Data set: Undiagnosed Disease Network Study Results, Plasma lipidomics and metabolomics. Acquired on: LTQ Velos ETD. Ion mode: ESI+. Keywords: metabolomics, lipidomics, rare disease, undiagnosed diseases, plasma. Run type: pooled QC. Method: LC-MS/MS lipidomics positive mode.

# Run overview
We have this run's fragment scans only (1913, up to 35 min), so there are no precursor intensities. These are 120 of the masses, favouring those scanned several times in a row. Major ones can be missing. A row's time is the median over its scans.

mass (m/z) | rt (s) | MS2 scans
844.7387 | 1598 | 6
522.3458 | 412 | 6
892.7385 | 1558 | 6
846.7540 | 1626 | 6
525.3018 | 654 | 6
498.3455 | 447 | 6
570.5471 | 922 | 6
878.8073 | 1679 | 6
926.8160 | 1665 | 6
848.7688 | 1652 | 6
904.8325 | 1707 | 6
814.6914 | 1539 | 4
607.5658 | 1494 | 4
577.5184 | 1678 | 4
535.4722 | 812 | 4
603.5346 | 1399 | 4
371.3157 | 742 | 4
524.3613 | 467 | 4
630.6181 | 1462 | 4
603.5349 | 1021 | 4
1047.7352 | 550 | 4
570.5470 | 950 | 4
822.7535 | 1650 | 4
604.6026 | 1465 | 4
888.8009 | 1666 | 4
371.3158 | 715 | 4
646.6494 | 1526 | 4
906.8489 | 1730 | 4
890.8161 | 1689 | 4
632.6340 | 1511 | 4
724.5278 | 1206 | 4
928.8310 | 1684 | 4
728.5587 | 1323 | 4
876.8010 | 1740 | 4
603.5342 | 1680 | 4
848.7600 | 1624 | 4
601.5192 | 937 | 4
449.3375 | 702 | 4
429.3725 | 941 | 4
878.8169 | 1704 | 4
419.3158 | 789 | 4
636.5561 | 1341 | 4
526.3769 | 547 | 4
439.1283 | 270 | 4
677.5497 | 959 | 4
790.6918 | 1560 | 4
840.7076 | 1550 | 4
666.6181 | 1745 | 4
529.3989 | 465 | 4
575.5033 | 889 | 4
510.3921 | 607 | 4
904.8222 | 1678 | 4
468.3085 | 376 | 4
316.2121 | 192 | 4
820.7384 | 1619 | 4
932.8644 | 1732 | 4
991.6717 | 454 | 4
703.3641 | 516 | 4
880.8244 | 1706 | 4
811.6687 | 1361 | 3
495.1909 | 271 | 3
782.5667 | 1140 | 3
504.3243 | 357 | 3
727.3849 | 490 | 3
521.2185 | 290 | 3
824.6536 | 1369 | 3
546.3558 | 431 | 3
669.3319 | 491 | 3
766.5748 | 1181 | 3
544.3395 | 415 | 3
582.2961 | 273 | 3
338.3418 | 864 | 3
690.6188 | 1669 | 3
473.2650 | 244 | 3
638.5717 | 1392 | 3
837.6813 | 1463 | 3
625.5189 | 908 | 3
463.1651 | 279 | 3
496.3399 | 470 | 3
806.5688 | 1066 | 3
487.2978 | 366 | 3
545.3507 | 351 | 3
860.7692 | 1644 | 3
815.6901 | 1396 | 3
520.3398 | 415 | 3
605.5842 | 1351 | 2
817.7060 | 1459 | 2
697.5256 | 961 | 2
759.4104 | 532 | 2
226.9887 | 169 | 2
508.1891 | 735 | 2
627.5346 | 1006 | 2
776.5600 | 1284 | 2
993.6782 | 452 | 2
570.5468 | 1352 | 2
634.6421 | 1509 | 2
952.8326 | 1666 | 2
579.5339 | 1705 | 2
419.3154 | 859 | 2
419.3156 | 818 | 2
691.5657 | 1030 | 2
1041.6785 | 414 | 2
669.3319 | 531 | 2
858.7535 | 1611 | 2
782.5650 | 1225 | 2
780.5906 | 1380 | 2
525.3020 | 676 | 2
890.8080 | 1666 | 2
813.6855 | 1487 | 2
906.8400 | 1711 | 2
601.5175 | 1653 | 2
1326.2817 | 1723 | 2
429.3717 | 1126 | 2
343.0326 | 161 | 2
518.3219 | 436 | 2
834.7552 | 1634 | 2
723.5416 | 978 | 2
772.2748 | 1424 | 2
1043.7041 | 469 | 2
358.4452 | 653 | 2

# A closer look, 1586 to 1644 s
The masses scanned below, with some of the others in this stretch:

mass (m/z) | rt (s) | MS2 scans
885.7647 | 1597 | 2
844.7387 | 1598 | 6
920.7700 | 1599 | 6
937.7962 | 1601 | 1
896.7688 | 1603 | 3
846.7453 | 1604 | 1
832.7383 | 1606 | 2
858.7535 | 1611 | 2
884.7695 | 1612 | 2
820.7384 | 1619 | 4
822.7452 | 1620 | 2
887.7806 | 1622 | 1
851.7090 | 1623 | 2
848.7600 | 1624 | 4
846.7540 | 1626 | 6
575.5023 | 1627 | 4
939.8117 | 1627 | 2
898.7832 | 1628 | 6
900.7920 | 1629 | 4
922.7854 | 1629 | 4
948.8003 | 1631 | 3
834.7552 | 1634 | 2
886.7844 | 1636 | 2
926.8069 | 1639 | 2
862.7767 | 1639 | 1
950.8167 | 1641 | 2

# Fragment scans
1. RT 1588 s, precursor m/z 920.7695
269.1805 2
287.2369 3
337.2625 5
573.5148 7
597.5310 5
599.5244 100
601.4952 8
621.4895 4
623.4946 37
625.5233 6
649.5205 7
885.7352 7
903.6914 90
Tentative composition C59H102NO6+. A better scan would help confirm this.

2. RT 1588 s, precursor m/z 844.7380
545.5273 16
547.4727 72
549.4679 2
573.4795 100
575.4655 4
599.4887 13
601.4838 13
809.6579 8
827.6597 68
The ion is C53H98NO6+.

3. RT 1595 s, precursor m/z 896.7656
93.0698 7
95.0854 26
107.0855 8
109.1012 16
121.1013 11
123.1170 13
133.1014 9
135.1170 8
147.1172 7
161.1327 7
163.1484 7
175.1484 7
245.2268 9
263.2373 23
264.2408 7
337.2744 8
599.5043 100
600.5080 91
Tentative composition C57H102NO6+.
Assigned peaks: 93.0698: C7H9+ | 95.0854: C7H11+ | 107.0855: C8H11+ | 109.1012: C8H13+ | 121.1013: C9H13+ | 123.1170: C9H15+ | 133.1014: C10H13+ | 135.1170: C10H15+ | 147.1172: C11H15+ | 161.1327: C12H17+ | 163.1484: C12H19+ | 175.1484: C13H19+ | 245.2268: C18H29+ | 263.2373: C18H31O+ | 337.2744: C21H37O3+ | 599.5043: C39H67O4+

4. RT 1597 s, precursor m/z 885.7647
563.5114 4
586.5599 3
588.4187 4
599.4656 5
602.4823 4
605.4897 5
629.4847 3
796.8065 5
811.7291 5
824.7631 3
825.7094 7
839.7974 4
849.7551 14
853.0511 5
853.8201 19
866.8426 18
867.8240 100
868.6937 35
Tentative composition C55H101N2O6+. This ion alone may not settle the call.

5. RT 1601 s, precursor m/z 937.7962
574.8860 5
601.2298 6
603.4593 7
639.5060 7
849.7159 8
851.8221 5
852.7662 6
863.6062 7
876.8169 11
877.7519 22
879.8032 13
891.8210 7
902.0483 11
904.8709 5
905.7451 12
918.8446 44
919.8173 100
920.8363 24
Tentative composition C59H105N2O6+. This ion alone may not settle the call.

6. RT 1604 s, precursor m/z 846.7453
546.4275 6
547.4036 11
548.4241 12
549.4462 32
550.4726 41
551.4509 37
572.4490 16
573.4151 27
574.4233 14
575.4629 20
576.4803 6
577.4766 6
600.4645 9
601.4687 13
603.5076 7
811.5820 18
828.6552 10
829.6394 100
Tentative composition C53H98NO6+. What was isolated is the M+2 isotope of that ion.

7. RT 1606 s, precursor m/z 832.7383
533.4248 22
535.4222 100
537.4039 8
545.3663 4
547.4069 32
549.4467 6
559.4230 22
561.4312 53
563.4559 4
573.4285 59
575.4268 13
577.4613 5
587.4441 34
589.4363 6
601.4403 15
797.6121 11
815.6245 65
Tentative composition C52H98NO6+. Some main peaks are unassigned, so the spectrum may be mixed.

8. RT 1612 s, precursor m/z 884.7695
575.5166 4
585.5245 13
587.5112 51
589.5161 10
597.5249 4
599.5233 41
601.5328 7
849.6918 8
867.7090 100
Tentative composition C56H102NO6+.

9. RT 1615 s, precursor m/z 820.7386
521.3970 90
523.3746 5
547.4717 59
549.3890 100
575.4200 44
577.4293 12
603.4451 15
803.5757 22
The ion is C51H98NO6+. A better scan would help confirm this. Some main peaks are unassigned, so the spectrum may be mixed.

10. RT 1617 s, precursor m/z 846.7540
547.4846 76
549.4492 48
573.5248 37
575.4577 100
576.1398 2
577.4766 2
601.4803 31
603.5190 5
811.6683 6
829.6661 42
Tentative composition C53H100NO6+. A better scan would help confirm this.

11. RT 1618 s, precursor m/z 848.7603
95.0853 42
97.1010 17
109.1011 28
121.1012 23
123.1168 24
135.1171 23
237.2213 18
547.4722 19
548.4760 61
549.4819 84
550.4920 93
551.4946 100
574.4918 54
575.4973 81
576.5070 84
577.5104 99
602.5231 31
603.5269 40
Tentative composition C53H100NO6+. What was isolated is the M+2 isotope of that ion.

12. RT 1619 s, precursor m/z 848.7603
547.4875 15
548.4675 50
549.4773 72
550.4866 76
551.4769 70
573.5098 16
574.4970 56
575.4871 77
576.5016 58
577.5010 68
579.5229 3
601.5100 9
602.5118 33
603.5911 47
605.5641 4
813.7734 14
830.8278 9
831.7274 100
Tentative composition C53H100NO6+. What was isolated is the M+2 isotope of that ion.

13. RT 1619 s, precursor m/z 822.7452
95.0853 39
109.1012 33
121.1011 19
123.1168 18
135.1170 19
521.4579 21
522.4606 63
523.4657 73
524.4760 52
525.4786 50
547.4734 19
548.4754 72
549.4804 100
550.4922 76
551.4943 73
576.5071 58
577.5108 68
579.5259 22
The ion is C51H98NO6+. What was isolated is the M+2 isotope of that ion.

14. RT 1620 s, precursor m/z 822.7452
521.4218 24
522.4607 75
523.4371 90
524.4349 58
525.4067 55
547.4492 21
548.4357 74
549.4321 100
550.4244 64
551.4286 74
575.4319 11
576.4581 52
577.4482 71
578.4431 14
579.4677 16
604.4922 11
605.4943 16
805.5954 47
Tentative composition C51H98NO6+. What was isolated is the M+2 isotope of that ion.

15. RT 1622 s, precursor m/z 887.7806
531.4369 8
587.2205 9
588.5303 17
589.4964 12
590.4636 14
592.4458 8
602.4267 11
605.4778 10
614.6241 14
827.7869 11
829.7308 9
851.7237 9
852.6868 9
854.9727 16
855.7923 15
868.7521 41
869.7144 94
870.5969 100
Tentative composition C55H103N2O6+. This ion alone may not settle the call. Some main peaks are unassigned, so the spectrum may be mixed.

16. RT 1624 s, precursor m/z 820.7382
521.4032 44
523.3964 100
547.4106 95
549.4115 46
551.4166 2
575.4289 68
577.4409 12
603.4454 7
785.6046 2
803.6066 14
The ion is C51H98NO6+. A better scan would help confirm this. Some main peaks are unassigned, so the spectrum may be mixed.

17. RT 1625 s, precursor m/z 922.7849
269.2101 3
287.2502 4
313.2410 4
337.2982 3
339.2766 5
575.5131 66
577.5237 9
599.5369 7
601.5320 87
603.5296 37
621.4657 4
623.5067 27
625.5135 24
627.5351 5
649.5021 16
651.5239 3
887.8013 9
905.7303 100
The ion is C59H104NO6+.

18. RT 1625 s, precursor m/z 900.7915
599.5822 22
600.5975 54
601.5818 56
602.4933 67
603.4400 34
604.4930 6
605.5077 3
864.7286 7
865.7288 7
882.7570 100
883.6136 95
Tentative composition C57H104NO6+. What was isolated is the M+2 isotope of that ion.

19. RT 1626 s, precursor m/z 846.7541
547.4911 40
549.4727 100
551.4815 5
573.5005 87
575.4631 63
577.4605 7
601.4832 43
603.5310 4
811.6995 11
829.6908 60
The ion is C53H100NO6+. A better scan would help confirm this.

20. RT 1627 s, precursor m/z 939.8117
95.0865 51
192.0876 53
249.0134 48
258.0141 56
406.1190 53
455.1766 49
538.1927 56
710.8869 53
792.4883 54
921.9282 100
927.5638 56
The ion is C59H107N2O6+. This ion alone may not settle the call.

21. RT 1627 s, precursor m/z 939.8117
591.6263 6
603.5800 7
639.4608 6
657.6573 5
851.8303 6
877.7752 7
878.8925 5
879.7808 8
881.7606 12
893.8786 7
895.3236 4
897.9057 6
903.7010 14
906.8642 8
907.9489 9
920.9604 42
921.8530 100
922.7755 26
Tentative composition C59H107N2O6+. This ion alone may not settle the call.

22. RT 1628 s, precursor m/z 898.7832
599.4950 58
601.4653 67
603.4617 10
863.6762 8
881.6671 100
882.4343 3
The ion is C57H104NO6+. A better scan would help confirm this.

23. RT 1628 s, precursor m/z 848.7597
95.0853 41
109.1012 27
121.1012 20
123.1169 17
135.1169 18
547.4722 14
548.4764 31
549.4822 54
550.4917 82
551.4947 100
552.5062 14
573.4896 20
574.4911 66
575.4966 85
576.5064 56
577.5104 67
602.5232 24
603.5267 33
The ion is C53H100NO6+. What was isolated is the M+2 isotope of that ion.

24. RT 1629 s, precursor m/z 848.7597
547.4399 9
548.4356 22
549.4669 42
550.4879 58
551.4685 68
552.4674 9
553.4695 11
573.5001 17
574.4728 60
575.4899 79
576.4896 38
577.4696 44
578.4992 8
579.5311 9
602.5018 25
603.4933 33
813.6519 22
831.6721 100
Tentative composition C53H100NO6+. What was isolated is the M+2 isotope of that ion.

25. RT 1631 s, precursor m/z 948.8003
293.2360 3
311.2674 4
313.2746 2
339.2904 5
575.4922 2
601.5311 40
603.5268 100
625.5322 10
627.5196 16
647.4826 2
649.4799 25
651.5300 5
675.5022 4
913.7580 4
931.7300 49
The ion is C61H106NO6+. A better scan would help confirm this.

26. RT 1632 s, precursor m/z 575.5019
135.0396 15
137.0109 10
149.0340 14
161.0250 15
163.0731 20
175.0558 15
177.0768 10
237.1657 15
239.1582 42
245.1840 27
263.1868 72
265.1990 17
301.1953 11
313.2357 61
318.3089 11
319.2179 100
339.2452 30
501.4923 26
The ion is C37H67O4+. A better scan would help confirm this. Some main peaks are unassigned, so the spectrum may be mixed.

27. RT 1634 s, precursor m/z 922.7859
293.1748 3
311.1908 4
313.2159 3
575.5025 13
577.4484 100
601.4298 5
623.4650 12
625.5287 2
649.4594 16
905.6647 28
Tentative composition C59H104NO6+.
Assigned peaks: 575.5025: C37H67O4+ | 577.4484: C35H61O6+

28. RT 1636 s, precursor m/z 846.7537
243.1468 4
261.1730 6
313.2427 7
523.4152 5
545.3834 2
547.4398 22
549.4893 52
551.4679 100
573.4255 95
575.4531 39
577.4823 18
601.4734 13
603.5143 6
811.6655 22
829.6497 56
Tentative composition C53H100NO6+. Likely class: Glycerolipids.
Assigned peaks: 549.4893: C35H65O4+ | 551.4679: C34H63O5+ | 575.4531: C35H61NO5+• | 577.4823: C36H65O5+

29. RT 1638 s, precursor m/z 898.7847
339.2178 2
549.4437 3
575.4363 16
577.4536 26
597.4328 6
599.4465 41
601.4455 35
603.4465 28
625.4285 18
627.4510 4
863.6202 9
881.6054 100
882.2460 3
Tentative composition C57H104NO6+. Some main peaks are unassigned, so the spectrum may be mixed.

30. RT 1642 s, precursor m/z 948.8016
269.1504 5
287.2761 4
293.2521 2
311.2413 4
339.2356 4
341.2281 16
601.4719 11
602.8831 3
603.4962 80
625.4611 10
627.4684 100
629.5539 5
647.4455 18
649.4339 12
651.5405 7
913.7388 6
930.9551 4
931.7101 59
Tentative composition C61H106NO6+. Some main peaks are unassigned, so the spectrum may be mixed.

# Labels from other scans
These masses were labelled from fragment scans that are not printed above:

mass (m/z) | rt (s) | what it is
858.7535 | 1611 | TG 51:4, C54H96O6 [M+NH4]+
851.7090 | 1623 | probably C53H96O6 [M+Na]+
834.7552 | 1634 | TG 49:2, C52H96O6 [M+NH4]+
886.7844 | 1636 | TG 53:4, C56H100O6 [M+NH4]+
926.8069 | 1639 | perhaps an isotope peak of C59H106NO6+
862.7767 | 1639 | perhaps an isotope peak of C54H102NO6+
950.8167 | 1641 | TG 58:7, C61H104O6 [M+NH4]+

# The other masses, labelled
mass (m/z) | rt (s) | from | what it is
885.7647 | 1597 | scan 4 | tentatively C55H101N2O6+
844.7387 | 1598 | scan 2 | probably C53H98NO6+
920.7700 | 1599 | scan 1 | tentatively C59H102NO6+
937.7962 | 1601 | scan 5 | tentatively C59H105N2O6+
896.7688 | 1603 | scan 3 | tentatively C57H102NO6+
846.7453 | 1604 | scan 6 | perhaps an isotope peak of C53H98NO6+
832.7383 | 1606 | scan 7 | tentatively C52H98NO6+ (the spectrum may be mixed)
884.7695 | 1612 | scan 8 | tentatively C56H102NO6+
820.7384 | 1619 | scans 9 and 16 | probably C51H98NO6+ (the spectrum may be mixed)
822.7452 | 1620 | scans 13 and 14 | perhaps an isotope peak of C51H98NO6+
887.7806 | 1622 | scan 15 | tentatively C55H103N2O6+ (the spectrum may be mixed)
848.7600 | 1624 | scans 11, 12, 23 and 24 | perhaps an isotope peak of C53H100NO6+
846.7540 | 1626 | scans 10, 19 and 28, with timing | probably [M+NH4]+ of the molecule that gives 851.7090 (C53H96O6)
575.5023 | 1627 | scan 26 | probably C37H67O4+ (the spectrum may be mixed)
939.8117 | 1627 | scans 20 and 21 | probably C59H107N2O6+
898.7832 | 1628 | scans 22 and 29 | probably C57H104NO6+
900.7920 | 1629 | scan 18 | perhaps an isotope peak of C57H104NO6+
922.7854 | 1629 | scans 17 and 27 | probably C59H104NO6+
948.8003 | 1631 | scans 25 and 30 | probably C61H106NO6+

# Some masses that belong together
- At 1623 s, 2 masses probably come from one molecule, C53H96O6: 851.7090 [M+Na]+ and 846.7540 [M+NH4]+.